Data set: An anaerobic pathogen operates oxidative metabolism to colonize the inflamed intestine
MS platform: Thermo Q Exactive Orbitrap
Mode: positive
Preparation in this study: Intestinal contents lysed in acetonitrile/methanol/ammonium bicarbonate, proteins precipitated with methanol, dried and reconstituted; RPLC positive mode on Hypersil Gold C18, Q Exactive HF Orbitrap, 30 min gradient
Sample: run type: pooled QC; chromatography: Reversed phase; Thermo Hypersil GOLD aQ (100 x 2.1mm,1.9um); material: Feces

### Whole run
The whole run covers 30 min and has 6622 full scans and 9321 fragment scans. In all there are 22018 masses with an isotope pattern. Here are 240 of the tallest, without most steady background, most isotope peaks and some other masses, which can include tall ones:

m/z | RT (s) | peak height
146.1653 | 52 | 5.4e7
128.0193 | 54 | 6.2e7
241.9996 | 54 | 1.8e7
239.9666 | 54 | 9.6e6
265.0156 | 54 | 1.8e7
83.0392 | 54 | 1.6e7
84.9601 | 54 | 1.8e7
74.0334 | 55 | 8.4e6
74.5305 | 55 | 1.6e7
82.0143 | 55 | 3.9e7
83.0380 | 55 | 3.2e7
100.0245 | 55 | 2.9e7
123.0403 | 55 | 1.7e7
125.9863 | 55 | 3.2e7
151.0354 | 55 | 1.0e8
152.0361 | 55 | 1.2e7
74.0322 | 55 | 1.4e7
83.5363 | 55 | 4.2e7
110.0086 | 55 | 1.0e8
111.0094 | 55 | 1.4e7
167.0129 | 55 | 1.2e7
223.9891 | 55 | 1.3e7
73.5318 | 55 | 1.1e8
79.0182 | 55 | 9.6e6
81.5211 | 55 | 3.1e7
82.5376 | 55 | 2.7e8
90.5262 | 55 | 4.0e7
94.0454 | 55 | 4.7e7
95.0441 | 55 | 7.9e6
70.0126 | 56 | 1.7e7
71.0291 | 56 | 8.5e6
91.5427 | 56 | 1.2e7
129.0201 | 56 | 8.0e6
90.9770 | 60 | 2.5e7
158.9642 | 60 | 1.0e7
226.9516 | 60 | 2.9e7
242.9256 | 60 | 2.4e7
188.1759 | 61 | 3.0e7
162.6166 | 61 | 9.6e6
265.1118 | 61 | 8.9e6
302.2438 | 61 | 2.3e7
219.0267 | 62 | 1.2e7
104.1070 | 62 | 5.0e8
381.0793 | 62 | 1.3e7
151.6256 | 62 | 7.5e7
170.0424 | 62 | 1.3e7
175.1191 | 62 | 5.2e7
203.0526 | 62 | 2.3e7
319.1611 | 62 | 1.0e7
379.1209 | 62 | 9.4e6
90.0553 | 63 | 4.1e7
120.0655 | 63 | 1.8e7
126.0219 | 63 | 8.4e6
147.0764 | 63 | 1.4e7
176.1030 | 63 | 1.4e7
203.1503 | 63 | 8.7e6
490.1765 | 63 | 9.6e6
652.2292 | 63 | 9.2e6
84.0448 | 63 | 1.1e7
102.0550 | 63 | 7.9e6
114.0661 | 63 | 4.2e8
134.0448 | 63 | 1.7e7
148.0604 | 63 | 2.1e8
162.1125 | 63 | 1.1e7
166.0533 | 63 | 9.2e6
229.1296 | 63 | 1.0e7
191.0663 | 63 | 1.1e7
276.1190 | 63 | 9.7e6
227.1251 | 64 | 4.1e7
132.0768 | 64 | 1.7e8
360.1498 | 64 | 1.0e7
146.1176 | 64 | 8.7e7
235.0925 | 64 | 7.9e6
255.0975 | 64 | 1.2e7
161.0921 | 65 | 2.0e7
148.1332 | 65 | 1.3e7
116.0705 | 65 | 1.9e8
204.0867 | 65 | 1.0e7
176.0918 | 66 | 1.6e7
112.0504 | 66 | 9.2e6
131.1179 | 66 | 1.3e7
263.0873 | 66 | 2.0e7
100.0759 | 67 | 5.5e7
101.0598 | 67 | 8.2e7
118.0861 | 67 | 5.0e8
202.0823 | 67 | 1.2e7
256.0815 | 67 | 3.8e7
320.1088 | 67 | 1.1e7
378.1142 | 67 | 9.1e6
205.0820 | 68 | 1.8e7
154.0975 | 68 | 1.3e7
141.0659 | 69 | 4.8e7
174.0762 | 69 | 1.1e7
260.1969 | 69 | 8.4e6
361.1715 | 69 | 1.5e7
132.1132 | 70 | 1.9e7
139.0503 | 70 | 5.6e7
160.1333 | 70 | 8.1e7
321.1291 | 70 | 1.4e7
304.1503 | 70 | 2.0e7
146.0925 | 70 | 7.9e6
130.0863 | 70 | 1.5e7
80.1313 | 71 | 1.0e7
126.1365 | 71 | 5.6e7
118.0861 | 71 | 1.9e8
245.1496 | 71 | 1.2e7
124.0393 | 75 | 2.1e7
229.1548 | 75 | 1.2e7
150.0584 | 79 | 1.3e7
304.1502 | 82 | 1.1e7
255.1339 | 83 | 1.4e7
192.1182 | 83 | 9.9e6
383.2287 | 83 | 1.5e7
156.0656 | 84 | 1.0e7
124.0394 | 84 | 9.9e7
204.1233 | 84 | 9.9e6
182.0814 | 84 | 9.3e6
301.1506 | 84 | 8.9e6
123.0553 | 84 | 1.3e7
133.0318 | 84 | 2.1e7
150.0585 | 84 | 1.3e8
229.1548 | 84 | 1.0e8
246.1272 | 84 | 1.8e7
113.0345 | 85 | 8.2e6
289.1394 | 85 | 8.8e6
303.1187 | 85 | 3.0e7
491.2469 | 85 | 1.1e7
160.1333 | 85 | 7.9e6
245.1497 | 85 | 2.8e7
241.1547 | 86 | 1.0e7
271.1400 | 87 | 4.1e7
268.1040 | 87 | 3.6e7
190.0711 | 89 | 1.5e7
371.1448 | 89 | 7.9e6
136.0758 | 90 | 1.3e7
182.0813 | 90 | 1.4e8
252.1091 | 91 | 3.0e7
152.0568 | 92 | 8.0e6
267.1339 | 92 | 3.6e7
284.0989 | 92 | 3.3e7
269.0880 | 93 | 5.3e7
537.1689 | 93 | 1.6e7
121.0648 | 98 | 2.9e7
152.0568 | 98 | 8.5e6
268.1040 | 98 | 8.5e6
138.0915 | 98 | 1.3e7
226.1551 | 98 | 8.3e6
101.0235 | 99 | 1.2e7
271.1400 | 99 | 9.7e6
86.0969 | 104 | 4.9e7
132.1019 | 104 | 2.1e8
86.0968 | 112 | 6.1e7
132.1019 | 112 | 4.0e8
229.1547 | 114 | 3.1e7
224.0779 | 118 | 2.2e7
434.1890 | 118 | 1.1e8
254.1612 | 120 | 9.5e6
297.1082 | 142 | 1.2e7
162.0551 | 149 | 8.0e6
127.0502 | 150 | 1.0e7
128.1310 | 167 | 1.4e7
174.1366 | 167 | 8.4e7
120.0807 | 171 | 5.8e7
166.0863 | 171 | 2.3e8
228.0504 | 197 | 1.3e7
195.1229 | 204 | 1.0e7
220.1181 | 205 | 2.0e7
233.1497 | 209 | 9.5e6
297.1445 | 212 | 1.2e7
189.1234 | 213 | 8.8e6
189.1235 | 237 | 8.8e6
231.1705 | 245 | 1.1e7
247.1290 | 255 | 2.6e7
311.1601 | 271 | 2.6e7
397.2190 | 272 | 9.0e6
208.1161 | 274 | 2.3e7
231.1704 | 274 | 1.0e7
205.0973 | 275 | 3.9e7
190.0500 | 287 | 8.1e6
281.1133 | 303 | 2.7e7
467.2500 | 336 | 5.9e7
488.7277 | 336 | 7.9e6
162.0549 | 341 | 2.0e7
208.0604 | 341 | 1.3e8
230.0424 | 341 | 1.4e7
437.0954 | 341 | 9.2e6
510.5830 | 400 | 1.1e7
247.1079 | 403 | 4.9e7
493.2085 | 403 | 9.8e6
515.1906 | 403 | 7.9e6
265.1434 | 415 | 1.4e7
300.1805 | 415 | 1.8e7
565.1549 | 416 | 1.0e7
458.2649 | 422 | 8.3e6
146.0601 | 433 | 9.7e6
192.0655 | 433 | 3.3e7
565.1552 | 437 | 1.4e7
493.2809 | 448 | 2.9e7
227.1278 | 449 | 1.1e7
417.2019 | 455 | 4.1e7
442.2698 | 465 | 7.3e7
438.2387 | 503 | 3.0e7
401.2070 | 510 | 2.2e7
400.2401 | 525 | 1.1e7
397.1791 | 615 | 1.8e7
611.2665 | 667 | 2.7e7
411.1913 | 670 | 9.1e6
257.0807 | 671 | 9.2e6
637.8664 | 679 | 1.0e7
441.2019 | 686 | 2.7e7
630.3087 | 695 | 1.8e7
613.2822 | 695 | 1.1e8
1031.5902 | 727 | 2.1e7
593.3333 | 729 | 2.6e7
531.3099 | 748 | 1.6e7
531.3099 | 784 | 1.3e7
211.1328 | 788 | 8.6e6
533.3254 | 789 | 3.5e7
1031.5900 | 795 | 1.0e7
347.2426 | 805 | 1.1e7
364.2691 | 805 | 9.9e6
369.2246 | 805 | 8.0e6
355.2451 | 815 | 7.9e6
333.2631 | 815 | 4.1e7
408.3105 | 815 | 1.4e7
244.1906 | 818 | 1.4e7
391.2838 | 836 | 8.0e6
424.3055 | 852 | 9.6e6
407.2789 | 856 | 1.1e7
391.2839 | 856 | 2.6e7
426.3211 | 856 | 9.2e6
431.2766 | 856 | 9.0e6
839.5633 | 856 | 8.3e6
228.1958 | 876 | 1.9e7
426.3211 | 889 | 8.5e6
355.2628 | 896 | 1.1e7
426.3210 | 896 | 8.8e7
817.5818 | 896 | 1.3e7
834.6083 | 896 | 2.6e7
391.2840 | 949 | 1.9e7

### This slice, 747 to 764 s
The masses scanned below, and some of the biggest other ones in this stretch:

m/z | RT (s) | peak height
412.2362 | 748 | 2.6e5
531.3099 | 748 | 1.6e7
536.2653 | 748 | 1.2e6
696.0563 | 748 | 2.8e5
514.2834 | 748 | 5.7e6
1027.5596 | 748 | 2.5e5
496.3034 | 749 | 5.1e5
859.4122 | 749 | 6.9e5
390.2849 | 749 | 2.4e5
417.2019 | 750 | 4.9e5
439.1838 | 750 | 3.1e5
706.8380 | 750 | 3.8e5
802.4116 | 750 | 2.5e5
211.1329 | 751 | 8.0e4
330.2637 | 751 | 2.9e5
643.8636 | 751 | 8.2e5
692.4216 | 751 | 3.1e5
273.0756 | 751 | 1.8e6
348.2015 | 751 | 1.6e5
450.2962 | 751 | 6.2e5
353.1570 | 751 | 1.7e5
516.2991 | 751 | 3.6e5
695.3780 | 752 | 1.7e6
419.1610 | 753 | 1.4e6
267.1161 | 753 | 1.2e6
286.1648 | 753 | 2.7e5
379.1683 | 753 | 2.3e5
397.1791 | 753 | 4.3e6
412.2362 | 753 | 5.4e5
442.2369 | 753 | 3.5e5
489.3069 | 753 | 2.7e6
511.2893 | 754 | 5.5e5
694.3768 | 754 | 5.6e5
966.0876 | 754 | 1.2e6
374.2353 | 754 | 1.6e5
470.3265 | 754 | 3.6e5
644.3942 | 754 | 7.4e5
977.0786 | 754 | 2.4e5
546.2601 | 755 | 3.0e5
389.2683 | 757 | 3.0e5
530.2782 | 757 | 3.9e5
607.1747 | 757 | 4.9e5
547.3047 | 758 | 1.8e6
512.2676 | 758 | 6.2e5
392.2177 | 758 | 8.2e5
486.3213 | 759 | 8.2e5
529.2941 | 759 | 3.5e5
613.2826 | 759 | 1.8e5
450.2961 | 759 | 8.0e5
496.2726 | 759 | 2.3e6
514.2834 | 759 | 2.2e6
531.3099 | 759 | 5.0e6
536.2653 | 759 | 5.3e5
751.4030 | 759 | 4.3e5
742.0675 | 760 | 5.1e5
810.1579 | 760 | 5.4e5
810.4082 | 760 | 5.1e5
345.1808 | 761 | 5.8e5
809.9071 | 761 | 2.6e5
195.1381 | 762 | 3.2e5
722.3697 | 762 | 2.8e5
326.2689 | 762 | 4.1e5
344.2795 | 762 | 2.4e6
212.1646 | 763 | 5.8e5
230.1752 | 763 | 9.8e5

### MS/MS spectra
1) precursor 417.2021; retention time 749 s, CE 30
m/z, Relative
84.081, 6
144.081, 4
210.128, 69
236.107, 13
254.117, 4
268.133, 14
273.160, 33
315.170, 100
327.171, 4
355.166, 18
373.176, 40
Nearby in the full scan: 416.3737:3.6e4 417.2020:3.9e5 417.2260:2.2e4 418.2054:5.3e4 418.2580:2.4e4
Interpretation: Composition C22H29N2O6+; not identified further. (p = 0.94).
Fragment ions: 373.176 = C20H25N2O5+ (loss of C2H4O) | 355.166 = C20H23N2O4+ (loss of C2H6O2) | 327.171 = C19H23N2O3+ (loss of C3H6O3) | 315.170 = C18H23N2O3+ | 273.160 = C16H21N2O2+ | 268.133 = C17H18NO2+ | 254.117 = C16H16NO2+ | 236.107 = C16H14NO+ | 210.128 = C15H16N+ | 144.081 = C10H10N+ | 84.081 = C5H10N+

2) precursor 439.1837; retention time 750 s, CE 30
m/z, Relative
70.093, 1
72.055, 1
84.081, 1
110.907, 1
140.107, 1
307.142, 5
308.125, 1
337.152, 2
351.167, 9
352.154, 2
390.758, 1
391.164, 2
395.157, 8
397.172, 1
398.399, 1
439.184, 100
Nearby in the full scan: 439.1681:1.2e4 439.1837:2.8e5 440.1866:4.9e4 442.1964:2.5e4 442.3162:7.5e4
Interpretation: Composition C22H28N2NaO6+; not identified further. Another ion of the same compound would help confirm this. (p = 0.92).
Fragment ions: 439.184 = C22H28N2NaO6+ precursor | 397.172 = C20H26N2NaO5+ (loss of C2H2O) | 395.157 = C20H24N2NaO5+ (loss of C2H4O) | 391.164 = C21H24N2NaO4+ (loss of CH4O2) | 352.154 = C21H22NO4+ | 351.167 = C19H24N2NaO3+ (loss of C3H4O3) | 337.152 = C18H22N2NaO3+ | 308.125 = C17H19NNaO3+ | 307.142 = C17H20N2NaO2+ | 140.107 = C8H14NO+ | 84.081 = C5H10N+

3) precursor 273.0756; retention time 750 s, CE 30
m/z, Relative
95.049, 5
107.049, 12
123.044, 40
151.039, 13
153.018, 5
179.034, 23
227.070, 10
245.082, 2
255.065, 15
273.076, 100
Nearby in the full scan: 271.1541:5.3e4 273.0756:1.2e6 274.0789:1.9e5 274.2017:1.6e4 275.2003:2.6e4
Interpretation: Tentatively BIDD:ER0071, O=C1c2c(O)cc(O)cc2OCC1c1ccc(O)cc1 (C15H12O5, [M+H]+). (p = 0.53).
Structure candidates for C15H12O5 [M+H]+, most likely first: BIDD:ER0071, O=C1c2c(O)cc(O)cc2OCC1c1ccc(O)cc1 0.53 | 6-Hydroxydihydrodaidzein, O=C1c2cc(O)c(O)cc2OCC1c1ccc(O)cc1 0.18 | 8-Hydroxydihydrodaidzein, O=C1c2ccc(O)c(O)c2OCC1c1ccc(O)cc1 0.05 | 7,8-dihydroxy-3-(4-hydroxyphenyl)-3,4-dihydrochromen-2-one, O=C1Oc2c(ccc(O)c2O)CC1c1ccc(O)cc1 0.04 | something else 0.20
Fragment ions: 273.076 = C15H13O5+ precursor | 255.065 = C15H11O4+ (loss of H2O) | 245.082 = C14H13O4+ (loss of CO) | 227.070 = C14H11O3+ (loss of CH2O2) | 179.034 = C9H7O4+ (loss of C6H6O) | 153.018 = C7H5O4+ | 151.039 = C8H7O3+ | 123.044 = C7H7O2+ | 107.049 = C7H7O+ | 95.049 = C6H7O+

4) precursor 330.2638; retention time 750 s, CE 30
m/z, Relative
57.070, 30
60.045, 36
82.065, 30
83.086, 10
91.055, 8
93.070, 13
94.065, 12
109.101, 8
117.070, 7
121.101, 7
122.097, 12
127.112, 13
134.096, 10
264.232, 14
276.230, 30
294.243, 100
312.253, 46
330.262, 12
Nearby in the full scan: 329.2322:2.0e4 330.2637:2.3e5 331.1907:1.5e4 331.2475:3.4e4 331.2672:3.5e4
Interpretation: C18H36NO4+; most likely C18H35NO4 as [M+H]+. No structure assigned. (p = 0.97).
Fragment ions: 330.262 = C18H36NO4+ precursor | 312.253 = C18H34NO3+ (loss of H2O) | 294.243 = C18H32NO2+ (loss of 2 H2O) | 264.232 = C17H30NO+ | 134.096 = C9H12N+ | 127.112 = C8H15O+ | 122.097 = C8H12N+ | 121.101 = C9H13+ | 117.070 = C9H9+ | 109.101 = C8H13+ | 94.065 = C6H8N+ | 93.070 = C7H9+ | 91.055 = C7H7+ | 83.086 = C6H11+ | 82.065 = C5H8N+ | 60.045 = C2H6NO+ | 57.070 = C4H9+

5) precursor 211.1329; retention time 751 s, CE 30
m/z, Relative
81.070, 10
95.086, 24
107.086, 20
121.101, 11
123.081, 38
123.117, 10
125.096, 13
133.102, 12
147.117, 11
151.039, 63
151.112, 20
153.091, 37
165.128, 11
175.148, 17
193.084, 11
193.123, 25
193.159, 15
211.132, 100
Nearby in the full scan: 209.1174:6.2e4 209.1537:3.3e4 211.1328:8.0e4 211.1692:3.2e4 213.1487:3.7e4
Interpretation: Neutral losses: H2O to 193.123, CH2O2 to 165.128, C2H4O2 to 151.112, CH2O2 + H2O to 147.117. Fragments with one fitting formula: 165.128 C11H17O+, 153.091 C9H13O2+, 151.112 C10H15O+, 147.117 C11H15+, 133.102 C10H13+, 125.096 C8H13O+, 123.117 C9H15+, 123.081 C8H11O+, 121.101 C9H13+, 107.086 C8H11+, 95.086 C7H11+, 81.070 C6H9+. Formula: undetermined. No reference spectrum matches.

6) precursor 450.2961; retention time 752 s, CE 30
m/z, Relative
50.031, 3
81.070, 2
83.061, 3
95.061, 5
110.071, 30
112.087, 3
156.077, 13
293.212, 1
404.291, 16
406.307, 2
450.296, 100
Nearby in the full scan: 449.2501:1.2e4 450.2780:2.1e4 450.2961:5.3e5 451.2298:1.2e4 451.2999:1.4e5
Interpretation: C24H40N3O5+; most likely C24H39N3O5 as [M+H]+. No structure assigned. (p = 0.76). Class: Carboxylic acids and derivatives.
Fragment ions: 450.296 = C24H40N3O5+ precursor | 406.307 = C23H40N3O3+ (loss of CO2) | 404.291 = C23H38N3O3+ (loss of CH2O2) | 293.212 = C18H29O3+ | 156.077 = C6H10N3O2+ | 112.087 = C5H10N3+ | 110.071 = C5H8N3+ | 95.061 = C5H7N2+ | 83.061 = C4H7N2+ | 81.070 = C6H9+

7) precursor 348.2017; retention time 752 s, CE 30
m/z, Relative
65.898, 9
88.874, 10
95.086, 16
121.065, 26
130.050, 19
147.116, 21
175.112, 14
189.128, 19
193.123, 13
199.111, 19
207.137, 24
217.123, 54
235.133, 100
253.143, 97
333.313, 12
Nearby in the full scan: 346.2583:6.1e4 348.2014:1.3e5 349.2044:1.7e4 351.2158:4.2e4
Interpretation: Ion formula probably C16H30NO7+. (p = 0.88).
Fragment ions: 253.143 = C14H21O4+ | 235.133 = C14H19O3+ | 217.123 = C14H17O2+ | 207.137 = C13H19O2+ | 199.111 = C14H15O+ | 189.128 = C13H17O+ | 175.112 = C12H15O+ | 121.065 = C8H9O+ | 95.086 = C7H11+

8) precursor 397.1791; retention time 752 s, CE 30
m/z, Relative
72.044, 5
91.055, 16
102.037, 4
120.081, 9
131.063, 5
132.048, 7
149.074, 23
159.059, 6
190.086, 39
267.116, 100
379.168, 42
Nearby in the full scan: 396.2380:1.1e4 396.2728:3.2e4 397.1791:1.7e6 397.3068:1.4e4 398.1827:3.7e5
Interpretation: C19H29N2O5S+; most likely C19H28N2O5S as [M+H]+. No structure assigned. (p = 0.98).
Structure candidates for C19H28N2O5S [M+H]+, most likely first: CC(C)(CO)C(O)C(=O)NCCC(=O)NCCSC(=O)Cc1ccccc1 (in silico) 0.24 | something else 0.76
Fragment ions: 379.168 = C19H27N2O4S+ (loss of H2O) | 267.116 = C13H19N2O2S+ | 190.086 = C11H12NO2+ | 159.059 = C6H11N2OS+ | 149.074 = C5H13N2OS+ | 132.048 = C5H10NOS+ | 131.063 = C5H11N2S+ | 120.081 = C8H10N+ | 102.037 = C4H8NS+ | 91.055 = C7H7+ | 72.044 = C3H6NO+

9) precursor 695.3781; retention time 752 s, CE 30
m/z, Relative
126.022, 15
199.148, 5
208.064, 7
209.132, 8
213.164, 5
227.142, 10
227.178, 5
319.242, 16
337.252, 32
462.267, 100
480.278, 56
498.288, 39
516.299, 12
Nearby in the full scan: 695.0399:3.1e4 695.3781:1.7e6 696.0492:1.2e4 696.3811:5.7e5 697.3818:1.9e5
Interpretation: Composition C32H59N2O12S+; not identified further.

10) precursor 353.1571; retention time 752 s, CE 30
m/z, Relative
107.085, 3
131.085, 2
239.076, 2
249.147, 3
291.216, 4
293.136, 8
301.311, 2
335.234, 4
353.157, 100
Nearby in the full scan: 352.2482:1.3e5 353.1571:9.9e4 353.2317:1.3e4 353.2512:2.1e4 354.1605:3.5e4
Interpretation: Ion formula probably C16H26NaO7+. (p = 0.74).
Fragment ions: 353.157 = C16H26NaO7+ precursor | 293.136 = C14H22NaO5+ (loss of C2H4O2) | 249.147 = C13H22NaO3+ | 131.085 = C10H11+ | 107.085 = C8H11+

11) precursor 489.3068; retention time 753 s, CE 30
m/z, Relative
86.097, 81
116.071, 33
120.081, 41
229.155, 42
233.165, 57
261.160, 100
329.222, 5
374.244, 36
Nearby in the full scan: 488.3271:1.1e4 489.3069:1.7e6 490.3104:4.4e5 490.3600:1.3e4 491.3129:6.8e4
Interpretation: C26H41N4O5+; most likely C26H40N4O5 as [M+H]+. No structure assigned. (p = 0.99). Class: Polypeptides.
Structure candidates for C26H40N4O5 [M+H]+, most likely first: CCC(C)C(N)C(=O)NC(Cc1ccccc1)C(=O)NC(C(=O)N1CCCC1C(=O)O)C(C)CC (in silico) 0.09 | CCC(C)C(N)C(=O)NC(Cc1ccccc1)C(=O)NC(CC(C)C)C(=O)N1CCCC1C(=O)O (in silico) 0.03 | CCC(C)C(NC(=O)C(Cc1ccccc1)NC(=O)C(N)CC(C)C)C(=O)N1CCCC1C(=O)O (in silico) 0.03 | something else 0.85
Fragment ions: 374.244 = C21H32N3O3+ | 329.222 = C20H29N2O2+ | 261.160 = C15H21N2O2+ | 233.165 = C14H21N2O+ | 229.155 = C11H21N2O3+ | 120.081 = C8H10N+ | 116.071 = C5H10NO2+ | 86.097 = C5H12N+

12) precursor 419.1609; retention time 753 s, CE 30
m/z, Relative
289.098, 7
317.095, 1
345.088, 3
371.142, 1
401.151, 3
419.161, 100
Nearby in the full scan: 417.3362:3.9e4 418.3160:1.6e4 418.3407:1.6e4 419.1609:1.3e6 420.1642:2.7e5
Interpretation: Elutes with scan 8, and together they fit one molecule, C19H28N2O5S, as [M+H]+ there and [M+Na]+ here. The ion is then C19H28N2NaO5S+.
Structure candidates for C19H28N2O5S [M+Na]+, most likely first: CC(C)(CO)C(O)C(=O)NCCC(=O)NCCSC(=O)Cc1ccccc1 (in silico) 0.21 | something else 0.79
Fragment ions: 419.161 = C19H28N2NaO5S+ precursor | 401.151 = C19H26N2NaO4S+ (loss of H2O) | 345.088 = C15H18N2NaO4S+ (loss of C4H10O) | 317.095 = C16H17N2O3S+ | 289.098 = C13H18N2NaO2S+

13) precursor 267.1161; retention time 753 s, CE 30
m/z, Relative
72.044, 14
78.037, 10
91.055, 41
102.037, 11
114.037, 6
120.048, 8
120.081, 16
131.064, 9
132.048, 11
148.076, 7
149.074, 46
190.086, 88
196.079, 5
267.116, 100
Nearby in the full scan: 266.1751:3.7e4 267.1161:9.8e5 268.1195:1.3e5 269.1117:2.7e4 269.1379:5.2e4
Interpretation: Appears at about the same time as scan 8, whose fragments include this mass, so it may be a piece broken off in the ion source. From this scan alone: Composition C13H19N2O2S+; not identified further. (p = 1.00).
Fragment ions: 267.116 = C13H19N2O2S+ precursor | 196.079 = C10H14NOS+ (loss of C3H5NO) | 190.086 = C11H12NO2+ (loss of C2H7NS) | 149.074 = C5H13N2OS+ | 148.076 = C9H10NO+ | 132.048 = C5H10NOS+ | 131.064 = C5H11N2S+ | 120.081 = C8H10N+ | 120.048 = C4H10NOS+ | 114.037 = C5H8NS+ | 102.037 = C4H8NS+ | 91.055 = C7H7+ | 78.037 = C2H8NS+ | 72.044 = C3H6NO+

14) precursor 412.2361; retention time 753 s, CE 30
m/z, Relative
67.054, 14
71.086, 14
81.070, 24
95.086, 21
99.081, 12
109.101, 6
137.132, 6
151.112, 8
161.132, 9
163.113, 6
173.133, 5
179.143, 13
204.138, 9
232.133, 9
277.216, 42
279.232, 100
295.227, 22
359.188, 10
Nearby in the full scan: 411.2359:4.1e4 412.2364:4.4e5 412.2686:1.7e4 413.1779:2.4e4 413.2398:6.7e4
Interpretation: Ion formula probably C18H38NO7S+. Much of the strong signal is not assigned to this ion.

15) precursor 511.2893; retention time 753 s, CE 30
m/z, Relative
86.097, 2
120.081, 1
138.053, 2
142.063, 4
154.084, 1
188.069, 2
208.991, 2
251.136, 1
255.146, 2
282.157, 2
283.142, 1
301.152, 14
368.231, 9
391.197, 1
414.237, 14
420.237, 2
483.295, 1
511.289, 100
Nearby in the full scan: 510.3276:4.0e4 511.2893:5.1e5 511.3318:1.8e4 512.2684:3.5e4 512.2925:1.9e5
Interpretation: Elutes with scan 11, and the two masses fit one molecule, C26H40N4O5, as [M+H]+ there and [M+Na]+ here. That would make the ion C26H40N4NaO5+.
Fragment ions: 511.289 = C26H40N4NaO5+ precursor | 483.295 = C25H40N4NaO4+ (loss of CO) | 420.237 = C21H32N4O5+• | 414.237 = C21H33N3NaO4+ (loss of C5H7NO) | 391.197 = C19H27N4O5+ | 368.231 = C20H31N3NaO2+ | 301.152 = C15H22N2NaO3+ | 283.142 = C15H20N2NaO2+ | 282.157 = C15H21N3NaO+ | 255.146 = C14H20N2NaO+ | 208.991 = C4H2N4NaO5+ | 188.069 = C9H11NNaO2+ | 154.084 = C6H13NNaO2+ | 142.063 = C8H9NNa+ | 138.053 = C5H9NNaO2+ | 120.081 = C8H10N+ | 86.097 = C5H12N+

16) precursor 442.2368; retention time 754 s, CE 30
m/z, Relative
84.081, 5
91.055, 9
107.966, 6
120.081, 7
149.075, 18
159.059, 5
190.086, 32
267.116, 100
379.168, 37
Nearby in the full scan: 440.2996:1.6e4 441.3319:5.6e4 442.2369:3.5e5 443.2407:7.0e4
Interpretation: Candidate ion formulas, none certain: C21H36N3O5S+ 0.66. The first would be C21H35N3O5S as [M+H]+. Assuming C21H36N3O5S+: peaks explained: 379.168 C19H27N2O4S+, 267.116 C13H19N2O2S+, 190.086 C11H12NO2+, 159.059 C6H11N2OS+, 149.075 C5H13N2OS+, 120.081 C8H10N+, 91.055 C7H7+, 84.081 C5H10N+. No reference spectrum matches.

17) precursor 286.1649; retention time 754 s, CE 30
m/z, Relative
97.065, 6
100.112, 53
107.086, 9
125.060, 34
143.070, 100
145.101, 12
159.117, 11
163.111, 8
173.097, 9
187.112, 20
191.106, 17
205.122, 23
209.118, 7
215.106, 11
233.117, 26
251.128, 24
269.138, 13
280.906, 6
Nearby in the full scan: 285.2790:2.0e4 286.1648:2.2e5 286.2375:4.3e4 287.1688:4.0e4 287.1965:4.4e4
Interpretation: Composition C14H24NO5+; not identified further. (p = 1.00).
Fragment ions: 269.138 = C14H21O5+ (loss of NH3) | 251.128 = C14H19O4+ (loss of H2O + NH3) | 233.117 = C14H17O3+ (loss of 2 H2O + NH3) | 215.106 = C14H15O2+ | 209.118 = C12H17O3+ (loss of C2H7NO2) | 205.122 = C13H17O2+ | 191.106 = C12H15O2+ | 187.112 = C13H15O+ | 173.097 = C12H13O+ | 163.111 = C11H15O+ | 159.117 = C12H15+ | 145.101 = C11H13+ | 143.070 = C7H11O3+ | 125.060 = C7H9O2+ | 107.086 = C8H11+ | 97.065 = C6H9O+

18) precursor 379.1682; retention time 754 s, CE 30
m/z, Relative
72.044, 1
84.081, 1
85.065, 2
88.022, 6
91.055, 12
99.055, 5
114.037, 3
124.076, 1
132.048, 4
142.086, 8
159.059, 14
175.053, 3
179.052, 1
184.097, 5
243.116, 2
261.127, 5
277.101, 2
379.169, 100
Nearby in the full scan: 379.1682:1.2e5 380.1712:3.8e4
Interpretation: Elutes with scan 8, and the two masses fit one molecule, C19H28N2O5S, as [M+H]+ there and [M+H-H2O]+ here. That would make the ion C19H27N2O4S+.
Structure candidates for C19H28N2O5S [M+H-H2O]+, most likely first: CC(C)(CO)C(O)C(=O)NCCC(=O)NCCSC(=O)Cc1ccccc1 (in silico) 0.13 | something else 0.87
Fragment ions: 379.169 = C19H27N2O4S+ precursor | 277.101 = C14H17N2O2S+ | 261.127 = C11H21N2O3S+ | 243.116 = C11H19N2O2S+ | 184.097 = C9H14NO3+ | 179.052 = C10H11OS+ | 159.059 = C6H11N2OS+ | 142.086 = C7H12NO2+ | 132.048 = C5H10NOS+ | 124.076 = C7H10NO+ | 114.037 = C5H8NS+ | 99.055 = C4H7N2O+ | 91.055 = C7H7+ | 88.022 = C3H6NS+ | 85.065 = C5H9O+ | 84.081 = C5H10N+ | 72.044 = C3H6NO+

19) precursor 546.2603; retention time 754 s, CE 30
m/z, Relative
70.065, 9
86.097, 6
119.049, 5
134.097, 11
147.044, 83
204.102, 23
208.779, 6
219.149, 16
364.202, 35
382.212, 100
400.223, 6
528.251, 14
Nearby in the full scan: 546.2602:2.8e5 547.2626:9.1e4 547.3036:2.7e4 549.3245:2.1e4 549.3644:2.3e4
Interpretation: Ion formula probably C31H36N3O6+. (p = 0.74).
Fragment ions: 528.251 = C31H34N3O5+ (loss of H2O) | 400.223 = C22H30N3O4+ | 382.212 = C22H28N3O3+ | 364.202 = C22H26N3O2+ | 219.149 = C13H19N2O+ | 204.102 = C12H14NO2+ | 147.044 = C9H7O2+ | 134.097 = C9H12N+ | 119.049 = C8H7O+ | 86.097 = C5H12N+ | 70.065 = C4H8N+

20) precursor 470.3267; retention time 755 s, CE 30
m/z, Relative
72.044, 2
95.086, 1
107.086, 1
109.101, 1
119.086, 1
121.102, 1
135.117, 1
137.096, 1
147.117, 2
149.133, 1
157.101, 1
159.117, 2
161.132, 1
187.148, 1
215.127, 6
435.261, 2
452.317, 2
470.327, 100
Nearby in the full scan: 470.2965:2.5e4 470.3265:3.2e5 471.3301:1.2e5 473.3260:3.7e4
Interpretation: Ion formula probably C29H44NO4+. (p = 0.83).
Fragment ions: 470.327 = C29H44NO4+ precursor | 452.317 = C29H42NO3+ (loss of H2O) | 215.127 = C11H19O4+ | 187.148 = C14H19+ | 161.132 = C12H17+ | 159.117 = C12H15+ | 157.101 = C12H13+ | 149.133 = C11H17+ | 147.117 = C11H15+ | 137.096 = C9H13O+ | 135.117 = C10H15+ | 121.102 = C9H13+ | 119.086 = C9H11+ | 109.101 = C8H13+ | 107.086 = C8H11+ | 95.086 = C7H11+ | 72.044 = C3H6NO+

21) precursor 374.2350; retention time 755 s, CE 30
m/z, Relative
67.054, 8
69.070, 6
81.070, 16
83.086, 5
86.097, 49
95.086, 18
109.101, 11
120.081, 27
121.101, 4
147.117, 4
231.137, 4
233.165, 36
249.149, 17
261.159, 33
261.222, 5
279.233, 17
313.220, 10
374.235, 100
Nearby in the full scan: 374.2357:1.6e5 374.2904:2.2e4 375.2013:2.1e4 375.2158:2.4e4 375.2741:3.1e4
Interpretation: Fragments with one fitting formula: 147.117 C11H15+, 121.101 C9H13+, 120.081 C8H10N+, 109.101 C8H13+, 95.086 C7H11+, 86.097 C5H12N+, 83.086 C6H11+, 81.070 C6H9+, 69.070 C5H9+, 67.054 C5H7+. Possible markers: 120.081 (phenylalanine immonium), 86.097 (leucine or isoleucine immonium). Formula: undetermined. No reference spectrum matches.

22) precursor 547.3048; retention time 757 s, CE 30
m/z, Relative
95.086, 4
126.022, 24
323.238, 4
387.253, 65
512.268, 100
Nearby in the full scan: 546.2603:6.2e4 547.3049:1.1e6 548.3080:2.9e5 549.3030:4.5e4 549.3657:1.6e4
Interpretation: Ion formula probably C26H47N2O8S+. (p = 0.54).
Fragment ions: 512.268 = C26H42NO7S+ (loss of H2O + NH3) | 387.253 = C24H35O4+ | 126.022 = C2H8NO3S+ | 95.086 = C7H11+

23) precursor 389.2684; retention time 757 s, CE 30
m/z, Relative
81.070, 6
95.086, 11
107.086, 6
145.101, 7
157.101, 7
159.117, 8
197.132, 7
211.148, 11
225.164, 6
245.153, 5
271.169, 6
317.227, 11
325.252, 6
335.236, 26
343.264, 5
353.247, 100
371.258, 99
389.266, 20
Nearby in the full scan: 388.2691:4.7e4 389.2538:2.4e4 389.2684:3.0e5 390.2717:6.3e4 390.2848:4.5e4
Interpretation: Composition C24H37O4+; not identified further. (p = 0.98). Class: Steroids and steroid derivatives. A better scan would help confirm this.
Fragment ions: 389.266 = C24H37O4+ precursor | 371.258 = C24H35O3+ (loss of H2O) | 353.247 = C24H33O2+ (loss of 2 H2O) | 343.264 = C23H35O2+ (loss of CH2O2) | 335.236 = C24H31O+ (loss of 3 H2O) | 325.252 = C23H33O+ (loss of CH2O2 + H2O) | 317.227 = C24H29+ | 271.169 = C18H23O2+ | 245.153 = C16H21O2+ | 225.164 = C17H21+ | 211.148 = C16H19+ | 197.132 = C15H17+ | 159.117 = C12H15+ | 157.101 = C12H13+ | 145.101 = C11H13+ | 107.086 = C8H11+ | 95.086 = C7H11+ | 81.070 = C6H9+

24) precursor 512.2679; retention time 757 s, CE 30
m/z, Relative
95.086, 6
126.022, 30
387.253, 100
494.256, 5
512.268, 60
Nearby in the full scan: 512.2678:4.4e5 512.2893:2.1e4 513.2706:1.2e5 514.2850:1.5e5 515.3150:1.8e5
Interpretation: Elutes with scan 22, and together they fit one molecule, C26H43NO8S, as [M+NH4]+ there and [M+H-H2O]+ here. So this ion is probably C26H42NO7S+.
Fragment ions: 512.268 = C26H42NO7S+ precursor | 494.256 = C26H40NO6S+ (loss of H2O) | 387.253 = C24H35O4+ | 126.022 = C2H8NO3S+ | 95.086 = C7H11+

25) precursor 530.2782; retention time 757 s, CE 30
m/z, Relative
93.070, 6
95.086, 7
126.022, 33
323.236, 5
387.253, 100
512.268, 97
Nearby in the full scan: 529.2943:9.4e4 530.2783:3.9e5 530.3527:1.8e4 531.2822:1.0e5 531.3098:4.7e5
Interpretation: Elutes with scan 22, and together they fit one molecule, C26H43NO8S, as [M+NH4]+ there and [M+H]+ here. So this ion is probably C26H44NO8S+.
Fragment ions: 512.268 = C26H42NO7S+ (loss of H2O) | 387.253 = C24H35O4+ | 323.236 = C23H31O+ | 126.022 = C2H8NO3S+ | 95.086 = C7H11+ | 93.070 = C7H9+

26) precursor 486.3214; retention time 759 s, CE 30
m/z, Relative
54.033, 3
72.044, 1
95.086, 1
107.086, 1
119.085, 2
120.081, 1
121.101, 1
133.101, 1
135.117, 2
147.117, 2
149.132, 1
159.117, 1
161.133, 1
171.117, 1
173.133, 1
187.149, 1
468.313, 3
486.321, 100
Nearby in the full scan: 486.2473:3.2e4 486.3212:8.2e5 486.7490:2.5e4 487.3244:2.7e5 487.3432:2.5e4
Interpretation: C29H44NO5+; most likely C29H43NO5 as [M+H]+. No structure assigned. (p = 0.78).
Fragment ions: 486.321 = C29H44NO5+ precursor | 187.149 = C14H19+ | 173.133 = C13H17+ | 171.117 = C13H15+ | 161.133 = C12H17+ | 159.117 = C12H15+ | 149.132 = C11H17+ | 147.117 = C11H15+ | 135.117 = C10H15+ | 133.101 = C10H13+ | 121.101 = C9H13+ | 120.081 = C8H10N+ | 119.085 = C9H11+ | 107.086 = C8H11+ | 95.086 = C7H11+ | 72.044 = C3H6NO+ | 54.033 = C3H4N+

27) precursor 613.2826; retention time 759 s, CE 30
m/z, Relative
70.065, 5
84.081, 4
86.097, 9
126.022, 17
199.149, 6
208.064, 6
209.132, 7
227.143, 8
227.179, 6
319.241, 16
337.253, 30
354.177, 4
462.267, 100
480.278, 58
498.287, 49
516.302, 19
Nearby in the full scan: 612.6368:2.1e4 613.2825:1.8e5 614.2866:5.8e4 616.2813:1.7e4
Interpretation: Composition C26H49N2O10S2+; not identified further.

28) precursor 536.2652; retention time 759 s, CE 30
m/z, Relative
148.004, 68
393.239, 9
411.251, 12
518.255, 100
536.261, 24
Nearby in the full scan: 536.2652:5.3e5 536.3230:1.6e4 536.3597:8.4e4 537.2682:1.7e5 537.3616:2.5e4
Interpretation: Tentatively CC(CCC(=O)NCCS(=O)(=O)O)C1CCC2C3C(O)CC4CC(O)CCC4(C)C3CC(=O)C12C or a related isomer (C26H43NO7S, [M+Na]+). (p = 0.63). Class: Steroids and steroid derivatives.
Fragment ions: 536.261 = C26H43NNaO7S+ precursor | 518.255 = C26H41NNaO6S+ (loss of H2O) | 411.251 = C24H36NaO4+

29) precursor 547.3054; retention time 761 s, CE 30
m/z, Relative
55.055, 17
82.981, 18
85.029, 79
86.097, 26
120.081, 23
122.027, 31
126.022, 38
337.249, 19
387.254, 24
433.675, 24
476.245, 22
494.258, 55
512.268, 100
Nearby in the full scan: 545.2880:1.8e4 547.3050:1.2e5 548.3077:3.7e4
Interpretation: Neutral losses: H2O + NH3 to 512.268. Fragments with one fitting formula: 120.081 C8H10N+, 85.029 C4H5O2+, 55.055 C4H7+. Possible markers: 120.081 (phenylalanine immonium). Candidate ion formulas, none certain: C26H47N2O8S+ 0.16. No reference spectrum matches.

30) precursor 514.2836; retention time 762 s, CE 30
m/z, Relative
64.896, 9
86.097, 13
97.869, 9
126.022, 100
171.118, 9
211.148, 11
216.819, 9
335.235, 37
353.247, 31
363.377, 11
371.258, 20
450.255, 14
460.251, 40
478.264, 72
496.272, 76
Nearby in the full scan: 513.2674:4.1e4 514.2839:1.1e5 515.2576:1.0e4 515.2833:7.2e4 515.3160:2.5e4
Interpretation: Elutes with scan 28, and together they fit one molecule, C26H43NO7S, as [M+Na]+ there and [M+H]+ here. From this scan alone: Neutral losses: H2O to 496.272, 2 H2O to 478.264, 3 H2O to 460.251. Fragments with one fitting formula: 86.097 C5H12N+. Formula: undetermined. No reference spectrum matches.

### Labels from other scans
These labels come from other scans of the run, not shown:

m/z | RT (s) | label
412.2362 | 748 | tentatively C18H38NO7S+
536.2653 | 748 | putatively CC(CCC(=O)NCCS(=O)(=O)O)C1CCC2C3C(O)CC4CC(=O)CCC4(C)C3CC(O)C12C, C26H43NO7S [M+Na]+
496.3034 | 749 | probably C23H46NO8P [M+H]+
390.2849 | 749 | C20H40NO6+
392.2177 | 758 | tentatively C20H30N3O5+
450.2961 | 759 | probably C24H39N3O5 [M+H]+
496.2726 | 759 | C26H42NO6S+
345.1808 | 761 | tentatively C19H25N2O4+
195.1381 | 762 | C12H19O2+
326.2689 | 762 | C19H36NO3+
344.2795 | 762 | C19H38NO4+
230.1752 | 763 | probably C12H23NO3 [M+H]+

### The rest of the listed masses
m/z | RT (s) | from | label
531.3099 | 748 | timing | probably [M+NH4]+ of the molecule that gives 536.2653 (C26H43NO7S)
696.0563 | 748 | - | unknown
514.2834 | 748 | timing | probably [M+H]+ of the molecule that gives 536.2653 (C26H43NO7S)
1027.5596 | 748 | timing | probably [2M+H]+ of the molecule that gives 536.2653 (C26H43NO7S)
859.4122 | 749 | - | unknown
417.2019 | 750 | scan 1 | C22H29N2O6+
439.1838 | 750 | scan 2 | probably C22H28N2NaO6+
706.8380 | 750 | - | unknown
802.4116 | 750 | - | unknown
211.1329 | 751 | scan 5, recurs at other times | unknown (perhaps background, or a peak's tail)
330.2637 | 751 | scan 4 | probably C18H35NO4 [M+H]+
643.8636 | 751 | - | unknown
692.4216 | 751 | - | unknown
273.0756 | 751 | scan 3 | tentatively BIDD:ER0071, C15H12O5 [M+H]+
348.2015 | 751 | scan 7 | tentatively C16H30NO7+
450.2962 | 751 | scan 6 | probably C24H39N3O5 [M+H]+
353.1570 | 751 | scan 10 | tentatively C16H26NaO7+
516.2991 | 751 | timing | probably an in-source fragment of the molecule that gives 695.3780 (C32H59N2O12S+)
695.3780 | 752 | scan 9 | probably C32H59N2O12S+
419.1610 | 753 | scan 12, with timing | probably [M+Na]+ of the molecule that gives 397.1791 (C19H28N2O5S)
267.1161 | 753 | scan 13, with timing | C13H19N2O2S+, probably an in-source fragment of the molecule that gives 397.1791 (C19H28N2O5S)
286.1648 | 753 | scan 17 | C14H24NO5+
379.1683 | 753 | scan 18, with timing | probably [M+H-H2O]+ of the molecule that gives 397.1791 (C19H28N2O5S)
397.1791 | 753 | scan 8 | probably C19H28N2O5S [M+H]+
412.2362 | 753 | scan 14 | tentatively C18H38NO7S+ (the spectrum may be mixed)
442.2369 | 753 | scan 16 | unknown
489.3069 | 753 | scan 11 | probably C26H40N4O5 [M+H]+
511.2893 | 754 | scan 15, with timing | probably [M+Na]+ of the molecule that gives 489.3069 (C26H40N4O5)
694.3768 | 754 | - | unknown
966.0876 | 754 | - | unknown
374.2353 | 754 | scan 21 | unknown
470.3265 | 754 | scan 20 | tentatively C29H44NO4+
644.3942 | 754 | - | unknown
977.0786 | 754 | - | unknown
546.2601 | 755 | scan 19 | tentatively C31H36N3O6+
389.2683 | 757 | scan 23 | probably C24H37O4+
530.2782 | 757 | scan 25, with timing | probably [M+H]+ of the molecule that gives 547.3047 (tentatively C26H43NO8S)
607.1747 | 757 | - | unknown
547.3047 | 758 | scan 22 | tentatively C26H47N2O8S+, which with 530.2782 and 512.2676 fits [M+NH4]+ of C26H43NO8S
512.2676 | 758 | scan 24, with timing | probably [M+H-H2O]+ of the molecule that gives 547.3047 (tentatively C26H43NO8S)
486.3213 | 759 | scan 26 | probably C29H43NO5 [M+H]+
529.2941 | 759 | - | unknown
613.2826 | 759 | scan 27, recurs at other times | probably C26H49N2O10S2+ (perhaps background, or a peak's tail)
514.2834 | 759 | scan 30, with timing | probably [M+H]+ of the molecule that gives 536.2653 (C26H43NO7S)
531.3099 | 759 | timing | probably [M+NH4]+ of the molecule that gives 536.2653 (C26H43NO7S)
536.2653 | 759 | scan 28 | tentatively CC(CCC(=O)NCCS(=O)(=O)O)C1CCC2C3C(O)CC4CC(O)CCC4(C)C3CC(=O)C12C or an isomer, C26H43NO7S [M+Na]+
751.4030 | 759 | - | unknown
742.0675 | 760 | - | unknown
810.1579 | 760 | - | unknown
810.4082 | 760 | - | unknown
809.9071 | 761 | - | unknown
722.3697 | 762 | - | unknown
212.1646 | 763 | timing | probably [M+H-H2O]+ of the molecule that gives 230.1752 (C12H23NO3)

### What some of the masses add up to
- At 748 s, 4 masses probably come from one molecule, putatively CC(CCC(=O)NCCS(=O)(=O)O)C1CCC2C3C(O)CC4CC(=O)CCC4(C)C3CC(O)C12C (C26H43NO7S): 536.2653 [M+Na]+, 514.2834 [M+H]+, 531.3099 [M+NH4]+ and 1027.5596 [2M+H]+.
- At 753 s, 4 masses probably come from one molecule, C19H28N2O5S: 397.1791 [M+H]+, 419.1610 [M+Na]+, 379.1683 [M+H-H2O]+ and 267.1161 fragment.
- At 753 s, 2 masses probably come from one molecule, C26H40N4O5: 489.3069 [M+H]+ and 511.2893 [M+Na]+.
- At 758 s, 3 masses probably come from one molecule, C26H43NO8S: 547.3047 [M+NH4]+, 530.2782 [M+H]+ and 512.2676 [M+H-H2O]+.
- At 759 s, 3 masses probably come from one molecule, tentatively CC(CCC(=O)NCCS(=O)(=O)O)C1CCC2C3C(O)CC4CC(O)CCC4(C)C3CC(=O)C12C or an isomer (C26H43NO7S): 536.2653 [M+Na]+, 514.2834 [M+H]+ and 531.3099 [M+NH4]+.
- At 763 s, 2 masses probably come from one molecule, C12H23NO3: 230.1752 [M+H]+ and 212.1646 [M+H-H2O]+.